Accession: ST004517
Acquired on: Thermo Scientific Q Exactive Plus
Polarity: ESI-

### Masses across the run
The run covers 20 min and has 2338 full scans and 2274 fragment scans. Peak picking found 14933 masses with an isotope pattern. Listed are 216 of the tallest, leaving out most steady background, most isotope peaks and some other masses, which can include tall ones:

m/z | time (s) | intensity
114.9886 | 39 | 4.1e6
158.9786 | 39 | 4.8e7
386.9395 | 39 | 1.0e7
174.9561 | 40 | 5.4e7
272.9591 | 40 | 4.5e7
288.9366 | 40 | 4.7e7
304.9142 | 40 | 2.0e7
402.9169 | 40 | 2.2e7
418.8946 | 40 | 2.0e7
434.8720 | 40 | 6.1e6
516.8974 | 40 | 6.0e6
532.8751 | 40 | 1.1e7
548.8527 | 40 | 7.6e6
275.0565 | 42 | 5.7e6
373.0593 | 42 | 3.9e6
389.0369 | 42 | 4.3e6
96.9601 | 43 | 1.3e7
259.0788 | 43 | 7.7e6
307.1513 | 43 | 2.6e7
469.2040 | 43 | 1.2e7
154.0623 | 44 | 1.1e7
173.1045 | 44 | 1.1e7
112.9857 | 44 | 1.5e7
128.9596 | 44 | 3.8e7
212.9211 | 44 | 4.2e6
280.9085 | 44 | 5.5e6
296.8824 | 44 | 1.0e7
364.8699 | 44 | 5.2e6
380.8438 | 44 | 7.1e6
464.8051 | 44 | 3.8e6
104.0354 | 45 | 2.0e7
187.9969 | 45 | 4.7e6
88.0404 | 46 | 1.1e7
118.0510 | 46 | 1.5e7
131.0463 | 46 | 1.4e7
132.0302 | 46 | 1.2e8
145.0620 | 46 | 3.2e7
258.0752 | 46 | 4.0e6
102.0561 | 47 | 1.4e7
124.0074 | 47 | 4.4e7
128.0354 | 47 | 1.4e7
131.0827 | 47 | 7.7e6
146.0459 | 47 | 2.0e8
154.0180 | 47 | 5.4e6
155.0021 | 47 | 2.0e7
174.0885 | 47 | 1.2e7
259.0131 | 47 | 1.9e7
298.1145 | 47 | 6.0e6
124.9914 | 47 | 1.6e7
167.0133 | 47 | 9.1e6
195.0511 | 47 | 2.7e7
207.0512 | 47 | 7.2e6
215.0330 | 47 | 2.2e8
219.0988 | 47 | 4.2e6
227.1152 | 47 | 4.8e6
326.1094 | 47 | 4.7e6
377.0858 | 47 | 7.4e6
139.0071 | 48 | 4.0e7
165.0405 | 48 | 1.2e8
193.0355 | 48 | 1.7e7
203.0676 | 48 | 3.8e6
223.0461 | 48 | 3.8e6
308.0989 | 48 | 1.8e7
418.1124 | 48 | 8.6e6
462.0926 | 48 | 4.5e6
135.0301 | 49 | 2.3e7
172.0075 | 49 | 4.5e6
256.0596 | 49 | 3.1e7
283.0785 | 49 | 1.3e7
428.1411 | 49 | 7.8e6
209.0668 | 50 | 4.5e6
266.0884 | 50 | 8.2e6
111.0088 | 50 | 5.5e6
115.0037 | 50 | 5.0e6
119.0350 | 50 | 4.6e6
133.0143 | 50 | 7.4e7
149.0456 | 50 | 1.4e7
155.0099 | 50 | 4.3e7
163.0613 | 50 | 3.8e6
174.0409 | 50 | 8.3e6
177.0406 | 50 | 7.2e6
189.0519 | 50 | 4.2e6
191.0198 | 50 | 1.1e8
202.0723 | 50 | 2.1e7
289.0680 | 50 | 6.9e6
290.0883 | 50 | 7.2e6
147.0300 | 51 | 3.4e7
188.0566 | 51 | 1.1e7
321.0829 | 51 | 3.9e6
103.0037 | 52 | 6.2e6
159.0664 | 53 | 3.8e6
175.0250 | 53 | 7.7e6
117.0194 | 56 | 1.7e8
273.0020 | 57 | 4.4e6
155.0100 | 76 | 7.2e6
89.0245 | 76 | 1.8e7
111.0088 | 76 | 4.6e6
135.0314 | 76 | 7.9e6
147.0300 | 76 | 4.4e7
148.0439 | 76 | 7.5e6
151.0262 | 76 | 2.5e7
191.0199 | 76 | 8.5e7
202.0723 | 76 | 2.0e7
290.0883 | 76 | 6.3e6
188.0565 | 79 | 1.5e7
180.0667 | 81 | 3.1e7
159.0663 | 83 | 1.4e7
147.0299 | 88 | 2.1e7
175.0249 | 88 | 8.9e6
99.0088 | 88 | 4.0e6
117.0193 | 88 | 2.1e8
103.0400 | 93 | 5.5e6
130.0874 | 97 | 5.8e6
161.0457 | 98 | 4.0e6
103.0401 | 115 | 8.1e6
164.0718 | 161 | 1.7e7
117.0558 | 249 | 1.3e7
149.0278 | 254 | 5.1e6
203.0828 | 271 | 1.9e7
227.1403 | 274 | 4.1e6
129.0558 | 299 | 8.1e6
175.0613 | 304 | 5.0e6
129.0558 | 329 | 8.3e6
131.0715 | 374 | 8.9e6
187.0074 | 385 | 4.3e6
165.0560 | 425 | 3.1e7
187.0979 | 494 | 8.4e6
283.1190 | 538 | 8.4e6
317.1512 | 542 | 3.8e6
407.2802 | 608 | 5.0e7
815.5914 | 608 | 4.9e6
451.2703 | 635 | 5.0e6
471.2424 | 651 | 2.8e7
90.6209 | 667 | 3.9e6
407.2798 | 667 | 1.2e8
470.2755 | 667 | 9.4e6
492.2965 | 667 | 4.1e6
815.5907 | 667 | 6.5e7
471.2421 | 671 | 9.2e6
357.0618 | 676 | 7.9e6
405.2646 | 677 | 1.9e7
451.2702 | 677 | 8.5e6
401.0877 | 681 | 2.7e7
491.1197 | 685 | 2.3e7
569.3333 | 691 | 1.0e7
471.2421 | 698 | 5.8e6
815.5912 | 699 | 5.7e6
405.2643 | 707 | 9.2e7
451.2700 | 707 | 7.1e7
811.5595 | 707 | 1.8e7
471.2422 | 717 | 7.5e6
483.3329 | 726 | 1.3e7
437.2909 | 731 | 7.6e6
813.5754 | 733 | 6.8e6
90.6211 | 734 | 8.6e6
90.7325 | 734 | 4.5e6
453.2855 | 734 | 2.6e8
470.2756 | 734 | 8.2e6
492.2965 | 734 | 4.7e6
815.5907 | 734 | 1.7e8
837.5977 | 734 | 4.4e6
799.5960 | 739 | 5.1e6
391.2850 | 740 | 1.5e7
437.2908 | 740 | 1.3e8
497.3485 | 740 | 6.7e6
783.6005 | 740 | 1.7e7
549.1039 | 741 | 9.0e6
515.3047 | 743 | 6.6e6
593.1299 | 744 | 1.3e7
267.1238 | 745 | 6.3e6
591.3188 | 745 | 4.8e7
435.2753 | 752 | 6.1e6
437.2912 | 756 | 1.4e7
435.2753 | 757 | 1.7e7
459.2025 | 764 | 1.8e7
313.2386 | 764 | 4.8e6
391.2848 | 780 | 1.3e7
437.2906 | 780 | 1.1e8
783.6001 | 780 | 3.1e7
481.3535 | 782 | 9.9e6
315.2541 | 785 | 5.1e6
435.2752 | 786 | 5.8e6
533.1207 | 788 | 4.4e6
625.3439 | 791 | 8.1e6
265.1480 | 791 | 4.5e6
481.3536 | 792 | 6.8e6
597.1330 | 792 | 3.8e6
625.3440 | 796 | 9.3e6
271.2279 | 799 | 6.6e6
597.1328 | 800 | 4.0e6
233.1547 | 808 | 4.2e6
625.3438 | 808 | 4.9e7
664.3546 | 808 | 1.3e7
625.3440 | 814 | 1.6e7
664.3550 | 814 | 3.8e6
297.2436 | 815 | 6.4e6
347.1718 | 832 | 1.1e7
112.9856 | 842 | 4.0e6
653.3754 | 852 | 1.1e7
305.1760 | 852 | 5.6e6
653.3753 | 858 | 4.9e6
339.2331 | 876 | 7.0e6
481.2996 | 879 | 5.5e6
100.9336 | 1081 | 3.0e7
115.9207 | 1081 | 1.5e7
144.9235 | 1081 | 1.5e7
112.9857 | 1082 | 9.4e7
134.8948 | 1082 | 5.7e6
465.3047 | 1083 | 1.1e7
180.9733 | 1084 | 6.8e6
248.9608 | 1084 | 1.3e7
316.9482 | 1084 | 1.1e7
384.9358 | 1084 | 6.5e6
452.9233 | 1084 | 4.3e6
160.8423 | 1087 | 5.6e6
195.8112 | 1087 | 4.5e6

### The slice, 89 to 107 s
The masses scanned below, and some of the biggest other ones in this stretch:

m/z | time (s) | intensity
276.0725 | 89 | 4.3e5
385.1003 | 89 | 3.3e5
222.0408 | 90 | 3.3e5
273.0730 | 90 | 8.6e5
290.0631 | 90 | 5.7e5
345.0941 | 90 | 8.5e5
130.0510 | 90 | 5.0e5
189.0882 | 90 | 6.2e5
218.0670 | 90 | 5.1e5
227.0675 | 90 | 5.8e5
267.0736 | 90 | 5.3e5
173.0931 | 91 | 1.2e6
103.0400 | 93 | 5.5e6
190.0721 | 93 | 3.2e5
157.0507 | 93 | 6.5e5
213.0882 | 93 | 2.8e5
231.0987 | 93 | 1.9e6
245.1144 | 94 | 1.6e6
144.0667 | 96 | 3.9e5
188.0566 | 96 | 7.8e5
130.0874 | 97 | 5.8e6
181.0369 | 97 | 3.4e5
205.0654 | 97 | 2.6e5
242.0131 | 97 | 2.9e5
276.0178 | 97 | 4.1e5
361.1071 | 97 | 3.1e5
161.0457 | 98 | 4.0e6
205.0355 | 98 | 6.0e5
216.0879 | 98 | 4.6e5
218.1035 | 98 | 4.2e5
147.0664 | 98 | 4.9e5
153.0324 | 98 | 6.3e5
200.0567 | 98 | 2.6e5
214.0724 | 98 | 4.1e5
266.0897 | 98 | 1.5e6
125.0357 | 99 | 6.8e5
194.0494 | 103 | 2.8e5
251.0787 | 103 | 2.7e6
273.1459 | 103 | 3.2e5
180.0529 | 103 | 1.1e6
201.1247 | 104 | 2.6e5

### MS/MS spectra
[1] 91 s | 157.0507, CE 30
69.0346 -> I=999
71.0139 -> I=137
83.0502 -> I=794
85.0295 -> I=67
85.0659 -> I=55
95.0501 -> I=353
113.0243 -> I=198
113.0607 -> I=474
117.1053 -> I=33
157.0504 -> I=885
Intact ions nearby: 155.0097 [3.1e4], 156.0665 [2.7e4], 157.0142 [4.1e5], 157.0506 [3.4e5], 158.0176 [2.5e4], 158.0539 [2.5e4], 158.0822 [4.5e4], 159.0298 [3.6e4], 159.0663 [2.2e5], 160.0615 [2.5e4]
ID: Likely formula C7H10O4 ([M-H]-, ion C7H9O4-).
Annotated peaks: 69.0346 C4H5O- | 71.0139 C3H3O2- | 83.0502 C5H7O- | 85.0295 C4H5O2- | 85.0659 C5H9O- | 95.0501 C6H7O- | 113.0243 C5H5O3- | 113.0607 C6H9O2- | 157.0504 C7H9O4- (precursor)

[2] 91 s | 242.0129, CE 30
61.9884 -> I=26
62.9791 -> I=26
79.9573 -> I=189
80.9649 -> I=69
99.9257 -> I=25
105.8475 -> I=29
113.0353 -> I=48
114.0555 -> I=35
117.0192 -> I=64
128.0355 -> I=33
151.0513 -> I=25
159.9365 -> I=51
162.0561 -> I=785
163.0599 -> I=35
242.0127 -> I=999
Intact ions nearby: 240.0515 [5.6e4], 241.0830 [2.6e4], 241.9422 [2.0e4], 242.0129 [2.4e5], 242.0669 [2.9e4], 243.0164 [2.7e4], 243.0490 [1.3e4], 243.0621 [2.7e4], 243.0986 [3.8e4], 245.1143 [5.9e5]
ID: Likely formula C9H9NO5S ([M-H]-, ion C9H8NO5S-).
Annotated peaks: 80.9649 HO3S- | 117.0192 C4H5O4- | 128.0355 C5H6NO3- | 162.0561 C9H8NO2- | 242.0127 C9H8NO5S- (precursor)

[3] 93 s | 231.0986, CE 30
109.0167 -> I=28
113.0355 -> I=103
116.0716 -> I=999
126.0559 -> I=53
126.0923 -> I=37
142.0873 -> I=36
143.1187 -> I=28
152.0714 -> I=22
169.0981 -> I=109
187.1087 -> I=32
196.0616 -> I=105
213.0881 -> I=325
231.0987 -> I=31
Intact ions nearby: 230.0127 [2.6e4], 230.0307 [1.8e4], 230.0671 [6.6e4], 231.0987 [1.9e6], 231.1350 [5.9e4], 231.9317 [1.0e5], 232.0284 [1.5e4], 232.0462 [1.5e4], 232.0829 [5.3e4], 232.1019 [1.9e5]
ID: [M-H]- of C9H16N2O5; probably Aspartyl-Valine, CC(C)C(NC(=O)C(N)CC(=O)O)C(=O)O or a near isomer.
Annotated peaks: 113.0355 C4H5N2O2- | 116.0716 C5H10NO2- | 126.0559 C6H8NO2- | 169.0981 C8H13N2O2- | 196.0616 C9H10NO4- | 213.0881 C9H13N2O4- | 231.0987 C9H15N2O5- (precursor)

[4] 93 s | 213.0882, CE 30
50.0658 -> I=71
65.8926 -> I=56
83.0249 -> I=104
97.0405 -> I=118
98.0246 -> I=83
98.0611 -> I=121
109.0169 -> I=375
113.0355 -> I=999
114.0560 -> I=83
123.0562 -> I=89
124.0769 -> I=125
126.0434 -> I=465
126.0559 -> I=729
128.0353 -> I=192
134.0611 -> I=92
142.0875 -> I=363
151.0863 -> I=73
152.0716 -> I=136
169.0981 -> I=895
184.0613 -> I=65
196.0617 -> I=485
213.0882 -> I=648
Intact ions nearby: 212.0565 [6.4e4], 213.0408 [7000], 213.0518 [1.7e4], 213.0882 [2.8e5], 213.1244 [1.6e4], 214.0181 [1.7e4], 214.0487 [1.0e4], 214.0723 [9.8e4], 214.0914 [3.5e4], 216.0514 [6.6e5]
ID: Comes out with scan 3, and the two masses fit one molecule, C9H16N2O5, as [M-H]- there and [M-H-H2O]- here. So this ion is probably C9H13N2O4-.
Annotated peaks: 83.0249 C3H3N2O- | 97.0405 C4H5N2O- | 98.0246 C4H4NO2- | 98.0611 C5H8NO- | 109.0169 C5H3NO2-• | 113.0355 C4H5N2O2- | 114.0560 C5H8NO2- | 123.0562 C6H7N2O- | 124.0769 C7H10NO- | 126.0434 C5H6N2O2-• | 126.0559 C6H8NO2- | 128.0353 C5H6NO3- | 134.0611 C8H8NO- | 142.0875 C7H12NO2- | 152.0716 C8H10NO2- | 169.0981 C8H13N2O2- | 184.0613 C8H10NO4- | 196.0617 C9H10NO4- | 213.0882 C9H13N2O4- (precursor)

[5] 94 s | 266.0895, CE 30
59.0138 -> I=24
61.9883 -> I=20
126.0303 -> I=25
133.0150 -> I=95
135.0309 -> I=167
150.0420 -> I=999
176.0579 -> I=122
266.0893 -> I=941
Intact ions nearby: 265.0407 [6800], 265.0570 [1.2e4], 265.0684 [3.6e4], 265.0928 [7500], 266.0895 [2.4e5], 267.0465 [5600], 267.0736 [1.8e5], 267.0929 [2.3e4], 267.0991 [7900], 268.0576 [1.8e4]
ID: Composition C10H12N5O4-; not identified further.
Annotated peaks: 135.0309 C5H3N4O- | 150.0420 C5H4N5O- | 176.0579 C7H6N5O- | 266.0893 C10H12N5O4- (precursor)

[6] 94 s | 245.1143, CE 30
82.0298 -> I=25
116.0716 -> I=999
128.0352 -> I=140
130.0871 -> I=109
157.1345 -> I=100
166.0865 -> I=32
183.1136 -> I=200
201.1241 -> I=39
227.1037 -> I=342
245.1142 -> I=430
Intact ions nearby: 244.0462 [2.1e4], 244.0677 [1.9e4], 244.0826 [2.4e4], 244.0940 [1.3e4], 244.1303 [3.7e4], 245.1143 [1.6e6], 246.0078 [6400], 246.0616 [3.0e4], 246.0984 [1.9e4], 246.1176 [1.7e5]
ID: Formula C10H18N2O5, ion [M-H]-. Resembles Val-Glu (CC(C)C(N)C(=O)NC(CCC(=O)O)C(=O)O) but not peak for peak; possibly an isomer.
Annotated peaks: 116.0716 C5H10NO2- | 128.0352 C5H6NO3- | 157.1345 C8H17N2O- | 183.1136 C9H15N2O2- | 201.1241 C9H17N2O3- | 227.1037 C10H15N2O4- | 245.1142 C10H17N2O5- (precursor)

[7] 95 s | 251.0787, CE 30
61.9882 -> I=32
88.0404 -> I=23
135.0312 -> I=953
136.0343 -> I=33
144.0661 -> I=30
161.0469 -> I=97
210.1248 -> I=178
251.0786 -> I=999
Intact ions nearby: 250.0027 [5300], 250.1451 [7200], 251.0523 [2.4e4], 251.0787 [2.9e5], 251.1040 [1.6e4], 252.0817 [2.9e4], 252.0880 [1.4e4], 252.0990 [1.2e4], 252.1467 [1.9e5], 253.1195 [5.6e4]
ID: Composition C10H11N4O4-; not identified further.
Annotated peaks: 135.0312 C5H3N4O- | 161.0469 C7H5N4O- | 251.0786 C10H11N4O4- (precursor)

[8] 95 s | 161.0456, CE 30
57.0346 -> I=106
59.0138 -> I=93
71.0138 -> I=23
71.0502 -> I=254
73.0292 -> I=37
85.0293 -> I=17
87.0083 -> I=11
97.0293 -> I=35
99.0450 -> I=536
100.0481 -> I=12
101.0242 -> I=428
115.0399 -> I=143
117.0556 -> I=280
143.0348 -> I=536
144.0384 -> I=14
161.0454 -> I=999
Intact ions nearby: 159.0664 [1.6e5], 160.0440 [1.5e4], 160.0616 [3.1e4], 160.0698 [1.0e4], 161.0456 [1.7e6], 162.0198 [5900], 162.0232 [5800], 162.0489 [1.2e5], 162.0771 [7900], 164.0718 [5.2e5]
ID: Composition C6H9O5-; not identified further.
Annotated peaks: 57.0346 C3H5O- | 59.0138 C2H3O2- | 71.0138 C3H3O2- | 71.0502 C4H7O- | 73.0292 C3H5O2- | 97.0293 C5H5O2- | 99.0450 C5H7O2- | 101.0242 C4H5O3- | 115.0399 C5H7O3- | 117.0556 C5H9O3- | 143.0348 C6H7O4- | 161.0454 C6H9O5- (precursor)

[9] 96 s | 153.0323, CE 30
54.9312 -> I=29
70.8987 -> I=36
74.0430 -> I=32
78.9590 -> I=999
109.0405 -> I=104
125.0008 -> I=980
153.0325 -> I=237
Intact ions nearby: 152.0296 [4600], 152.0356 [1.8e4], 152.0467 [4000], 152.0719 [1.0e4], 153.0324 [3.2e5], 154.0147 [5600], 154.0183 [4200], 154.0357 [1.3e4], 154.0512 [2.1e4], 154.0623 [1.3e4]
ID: Likely formula C4H11O4P ([M-H]-, ion C4H10O4P-).
Annotated peaks: 78.9590 O3P- | 125.0008 C2H6O4P- | 153.0325 C4H10O4P- (precursor)
Structure candidates for C4H11O4P [M-H]-, most likely first: Diethyl hydrogen phosphate, CCOP(=O)(O)OCC (0.19) | not listed (0.81)

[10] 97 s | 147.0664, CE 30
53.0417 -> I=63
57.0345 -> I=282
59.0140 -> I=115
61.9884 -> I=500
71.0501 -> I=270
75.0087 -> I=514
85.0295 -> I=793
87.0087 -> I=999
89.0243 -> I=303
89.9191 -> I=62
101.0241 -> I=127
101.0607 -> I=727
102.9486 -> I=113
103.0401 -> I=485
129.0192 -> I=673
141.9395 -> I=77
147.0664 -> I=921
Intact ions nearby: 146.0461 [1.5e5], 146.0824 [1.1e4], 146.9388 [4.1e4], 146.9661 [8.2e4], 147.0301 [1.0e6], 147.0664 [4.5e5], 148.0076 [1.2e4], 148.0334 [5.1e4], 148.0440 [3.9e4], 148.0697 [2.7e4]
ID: Composition C6H11O4-; not identified further.
Annotated peaks: 57.0345 C3H5O- | 59.0140 C2H3O2- | 71.0501 C4H7O- | 75.0087 C2H3O3- | 85.0295 C4H5O2- | 87.0087 C3H3O3- | 89.0243 C3H5O3- | 101.0241 C4H5O3- | 101.0607 C5H9O2- | 103.0401 C4H7O3- | 147.0664 C6H11O4- (precursor)

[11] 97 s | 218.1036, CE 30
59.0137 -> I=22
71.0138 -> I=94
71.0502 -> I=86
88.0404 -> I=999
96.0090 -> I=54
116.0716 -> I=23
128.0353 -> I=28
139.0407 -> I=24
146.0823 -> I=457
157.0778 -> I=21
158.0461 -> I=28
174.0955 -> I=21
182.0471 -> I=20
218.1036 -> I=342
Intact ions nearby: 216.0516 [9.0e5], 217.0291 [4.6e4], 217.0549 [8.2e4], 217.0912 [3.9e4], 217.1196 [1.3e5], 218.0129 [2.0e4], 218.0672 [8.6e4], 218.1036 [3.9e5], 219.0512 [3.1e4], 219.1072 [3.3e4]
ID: pantothenic acid, C9H17NO5, [M-H]-, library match (level 2). SMILES CC(C)(CO)C(O)C(=O)NCCC(=O)O.
Annotated peaks: 59.0137 C2H3O2- acetate or sugar cross-ring ion | 71.0138 C3H3O2- | 71.0502 C4H7O- from *C(C)(C)CO | 88.0404 C3H6NO2- | 116.0716 C5H10NO2- | 146.0823 C6H12NO3- from *NC(=O)C(O)C(C)(C)CO | 218.1036 C9H16NO5- (precursor)

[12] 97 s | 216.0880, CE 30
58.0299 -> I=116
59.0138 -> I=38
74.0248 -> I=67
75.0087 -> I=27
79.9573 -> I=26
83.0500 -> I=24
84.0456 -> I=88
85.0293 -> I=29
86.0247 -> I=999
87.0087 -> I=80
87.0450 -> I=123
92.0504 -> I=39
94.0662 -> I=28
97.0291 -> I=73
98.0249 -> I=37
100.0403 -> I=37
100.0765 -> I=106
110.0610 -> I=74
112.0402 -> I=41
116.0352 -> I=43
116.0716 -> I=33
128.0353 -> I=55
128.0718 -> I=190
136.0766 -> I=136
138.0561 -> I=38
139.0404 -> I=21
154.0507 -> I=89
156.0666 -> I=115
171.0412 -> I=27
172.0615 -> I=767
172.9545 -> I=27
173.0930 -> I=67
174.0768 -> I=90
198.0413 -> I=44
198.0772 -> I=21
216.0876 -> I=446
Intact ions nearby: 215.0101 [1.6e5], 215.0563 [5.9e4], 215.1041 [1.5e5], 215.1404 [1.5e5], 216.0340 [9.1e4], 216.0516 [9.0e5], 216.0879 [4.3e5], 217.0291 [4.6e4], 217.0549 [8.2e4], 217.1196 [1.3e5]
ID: Composition C9H14NO5-; not identified further.
Annotated peaks: 58.0299 C2H4NO- | 74.0248 C2H4NO2- | 84.0456 C4H6NO- | 86.0247 C3H4NO2- | 87.0087 C3H3O3- | 87.0450 C4H7O2- | 97.0291 C5H5O2- | 100.0765 C5H10NO- | 110.0610 C6H8NO- | 112.0402 C5H6NO2- | 116.0352 C4H6NO3- | 128.0353 C5H6NO3- | 128.0718 C6H10NO2- | 136.0766 C8H10NO- | 154.0507 C7H8NO3- | 156.0666 C7H10NO3- | 172.0615 C7H10NO4- | 174.0768 C7H12NO4- | 216.0876 C9H14NO5- (precursor)

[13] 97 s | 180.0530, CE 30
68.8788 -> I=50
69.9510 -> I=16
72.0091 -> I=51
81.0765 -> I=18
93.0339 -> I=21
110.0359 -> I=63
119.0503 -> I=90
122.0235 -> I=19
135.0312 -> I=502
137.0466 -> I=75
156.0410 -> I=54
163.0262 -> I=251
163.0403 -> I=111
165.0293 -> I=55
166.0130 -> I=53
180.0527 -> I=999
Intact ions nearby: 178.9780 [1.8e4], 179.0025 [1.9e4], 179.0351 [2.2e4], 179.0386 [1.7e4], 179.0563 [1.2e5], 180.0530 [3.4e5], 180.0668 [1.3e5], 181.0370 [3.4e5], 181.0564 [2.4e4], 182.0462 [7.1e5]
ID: Likely formula C6H7N5O2 ([M-H]-, ion C6H6N5O2-). Class: Imidazopyrimidines.
Annotated peaks: 72.0091 C2H2NO2- | 110.0359 C4H4N3O- | 135.0312 C5H3N4O- | 137.0466 C5H5N4O- | 180.0527 C6H6N5O2- (precursor)
Structure candidates for C6H7N5O2 [M-H]-, most likely first: 2-imino-7-methyl-3H-purine-6,8-diol, Cn1c(=O)[nH]c2[nH]c(N)nc(=O)c21 (0.22) | 2-amino-9-methyl-1,7-dihydropurine-6,8-dione, Cn1c(=O)[nH]c2c(=O)[nH]c(N)nc21 (0.19) | 2-amino-3-methyl-7,9-dihydropurine-6,8-dione, Cn1c(N)nc(=O)c2[nH]c(=O)[nH]c21 (0.08) | Cn1c(=O)[nH]c2c(N)[nH]c(=O)nc21 (0.08) | 2-amino-4a,5,7,8-tetrahydropteridine-4,6-dione, NC1=NC(=O)C2NC(=O)CNC2=N1 (0.04) | not listed (0.39)

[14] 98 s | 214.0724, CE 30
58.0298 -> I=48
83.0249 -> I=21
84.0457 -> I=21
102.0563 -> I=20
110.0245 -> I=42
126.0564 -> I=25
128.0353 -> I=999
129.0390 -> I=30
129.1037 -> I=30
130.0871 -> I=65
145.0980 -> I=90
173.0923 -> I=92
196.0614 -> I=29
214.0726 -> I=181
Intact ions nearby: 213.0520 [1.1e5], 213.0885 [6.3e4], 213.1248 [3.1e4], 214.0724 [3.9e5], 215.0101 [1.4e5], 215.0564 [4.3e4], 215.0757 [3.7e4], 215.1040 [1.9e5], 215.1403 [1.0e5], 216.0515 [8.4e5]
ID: Likely formula C9H13NO5 ([M-H]-, ion C9H12NO5-).
Annotated peaks: 58.0298 C2H4NO- | 110.0245 C5H4NO2- | 128.0353 C5H6NO3- | 130.0871 C6H12NO2- | 214.0726 C9H12NO5- (precursor)

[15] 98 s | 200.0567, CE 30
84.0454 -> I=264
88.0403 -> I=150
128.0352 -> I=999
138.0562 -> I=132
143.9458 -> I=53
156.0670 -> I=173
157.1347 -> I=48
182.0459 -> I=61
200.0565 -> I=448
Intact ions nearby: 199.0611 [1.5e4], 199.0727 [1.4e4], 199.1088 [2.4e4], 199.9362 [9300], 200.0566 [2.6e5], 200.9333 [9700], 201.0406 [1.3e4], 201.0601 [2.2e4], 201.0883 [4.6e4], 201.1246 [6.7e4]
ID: Composition C8H10NO5-; not identified further. Class: Carboxylic acids and derivatives. Possibly formed in the source.
Annotated peaks: 84.0454 C4H6NO- | 88.0403 C3H6NO2- | 128.0352 C5H6NO3- | 138.0562 C7H8NO2- | 156.0670 C7H10NO3- | 182.0459 C8H8NO4- | 200.0565 C8H10NO5- (precursor)

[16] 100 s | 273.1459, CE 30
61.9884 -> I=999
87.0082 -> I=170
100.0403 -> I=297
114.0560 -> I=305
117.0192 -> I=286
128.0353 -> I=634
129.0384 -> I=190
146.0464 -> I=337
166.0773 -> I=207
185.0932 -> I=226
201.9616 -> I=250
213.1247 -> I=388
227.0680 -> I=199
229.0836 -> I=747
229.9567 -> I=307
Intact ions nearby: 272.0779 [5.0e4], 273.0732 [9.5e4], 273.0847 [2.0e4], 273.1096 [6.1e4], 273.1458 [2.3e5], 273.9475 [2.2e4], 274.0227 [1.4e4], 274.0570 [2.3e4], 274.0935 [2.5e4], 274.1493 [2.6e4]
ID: Composition C12H21N2O5-; not identified further. Class: Carboxylic acids and derivatives.
Annotated peaks: 87.0082 C3H3O3- | 100.0403 C4H6NO2- | 114.0560 C5H8NO2- | 117.0192 C4H5O4- | 128.0353 C5H6NO3- | 146.0464 C5H8NO4- | 185.0932 C8H13N2O3- | 213.1247 C10H17N2O3- | 229.0836 C9H13N2O5-

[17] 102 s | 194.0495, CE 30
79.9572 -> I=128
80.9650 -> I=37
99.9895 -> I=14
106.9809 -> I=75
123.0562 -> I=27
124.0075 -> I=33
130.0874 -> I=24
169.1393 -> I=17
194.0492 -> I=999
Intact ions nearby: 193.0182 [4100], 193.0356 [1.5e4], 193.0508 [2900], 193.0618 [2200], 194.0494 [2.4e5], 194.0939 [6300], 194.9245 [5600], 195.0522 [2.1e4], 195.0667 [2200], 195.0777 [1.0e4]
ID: Composition C6H12NO4S-; not identified further.
Annotated peaks: 80.9650 HO3S- | 106.9809 C2H3O3S- | 124.0075 C2H6NO3S- | 130.0874 C6H12NO2- | 194.0492 C6H12NO4S- (precursor)

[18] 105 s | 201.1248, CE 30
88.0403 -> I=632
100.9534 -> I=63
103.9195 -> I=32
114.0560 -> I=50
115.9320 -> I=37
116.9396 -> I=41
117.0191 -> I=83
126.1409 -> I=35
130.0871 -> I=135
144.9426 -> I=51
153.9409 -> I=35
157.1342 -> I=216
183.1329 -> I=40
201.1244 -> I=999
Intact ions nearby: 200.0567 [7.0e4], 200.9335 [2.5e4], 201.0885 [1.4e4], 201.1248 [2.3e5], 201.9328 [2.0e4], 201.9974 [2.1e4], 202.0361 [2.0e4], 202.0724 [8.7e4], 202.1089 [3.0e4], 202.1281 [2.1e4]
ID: Best ion formula, uncertain: C9H17N2O3-. Possibly formed in the source.
Annotated peaks: 88.0403 C3H6NO2- | 114.0560 C5H8NO2- | 130.0871 C6H12NO2- | 157.1342 C8H17N2O- | 201.1244 C9H17N2O3- (precursor)

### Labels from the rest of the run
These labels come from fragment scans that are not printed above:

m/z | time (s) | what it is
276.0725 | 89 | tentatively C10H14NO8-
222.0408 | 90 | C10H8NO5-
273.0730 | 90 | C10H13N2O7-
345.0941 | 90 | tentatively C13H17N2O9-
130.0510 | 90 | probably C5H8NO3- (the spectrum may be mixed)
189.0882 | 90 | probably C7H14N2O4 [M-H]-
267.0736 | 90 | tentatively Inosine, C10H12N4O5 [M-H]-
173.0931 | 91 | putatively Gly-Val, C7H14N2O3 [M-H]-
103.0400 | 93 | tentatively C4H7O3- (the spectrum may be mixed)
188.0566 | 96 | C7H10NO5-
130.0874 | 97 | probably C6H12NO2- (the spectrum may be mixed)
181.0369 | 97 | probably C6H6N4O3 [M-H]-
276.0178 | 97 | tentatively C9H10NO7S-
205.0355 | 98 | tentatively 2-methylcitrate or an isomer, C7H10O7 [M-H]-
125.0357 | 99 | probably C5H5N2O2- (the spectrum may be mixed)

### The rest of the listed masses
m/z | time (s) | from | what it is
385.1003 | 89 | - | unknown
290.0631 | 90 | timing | probably [M+NO3]- of the molecule that gives 273.0730 (C9H12N2O5)
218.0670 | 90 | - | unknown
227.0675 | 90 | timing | probably [M-H]- of the molecule that gives 273.0730 (C9H12N2O5)
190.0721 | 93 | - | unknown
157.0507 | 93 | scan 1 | probably C7H10O4 [M-H]-
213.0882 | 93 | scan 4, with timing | probably [M-H-H2O]- of the molecule that gives 231.0987 (likely Aspartyl-Valine or an isomer)
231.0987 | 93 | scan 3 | likely Aspartyl-Valine or an isomer, C9H16N2O5 [M-H]-
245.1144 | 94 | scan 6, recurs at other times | tentatively Val-Glu or an isomer, C10H18N2O5 [M-H]- (perhaps background, or a peak's tail)
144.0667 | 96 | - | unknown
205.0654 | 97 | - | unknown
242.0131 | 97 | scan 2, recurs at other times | probably C9H9NO5S [M-H]- (perhaps background, or a peak's tail)
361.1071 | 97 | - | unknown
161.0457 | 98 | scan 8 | C6H9O5-
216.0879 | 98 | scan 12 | C9H14NO5-
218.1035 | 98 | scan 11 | putatively pantothenic acid, C9H17NO5 [M-H]-
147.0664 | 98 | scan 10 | C6H11O4-
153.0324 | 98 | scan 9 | probably C4H11O4P [M-H]-
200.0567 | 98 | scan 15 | C8H10NO5-
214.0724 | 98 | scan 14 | probably C9H13NO5 [M-H]-
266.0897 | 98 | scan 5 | C10H12N5O4-
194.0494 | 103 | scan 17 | C6H12NO4S-
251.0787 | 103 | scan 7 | C10H11N4O4-
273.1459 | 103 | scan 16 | C12H21N2O5-
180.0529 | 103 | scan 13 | probably C6H7N5O2 [M-H]-
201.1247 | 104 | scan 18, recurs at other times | tentatively C9H17N2O3- (perhaps background, or a peak's tail)

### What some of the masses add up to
- At 90 s, 3 masses probably come from one molecule, C9H12N2O5: 273.0730 [M+HCOO]-, 227.0675 [M-H]- and 290.0631 [M+NO3]-.
- At 93 s, 2 masses probably come from one molecule, likely Aspartyl-Valine or an isomer (C9H16N2O5): 231.0987 [M-H]- and 213.0882 [M-H-H2O]-.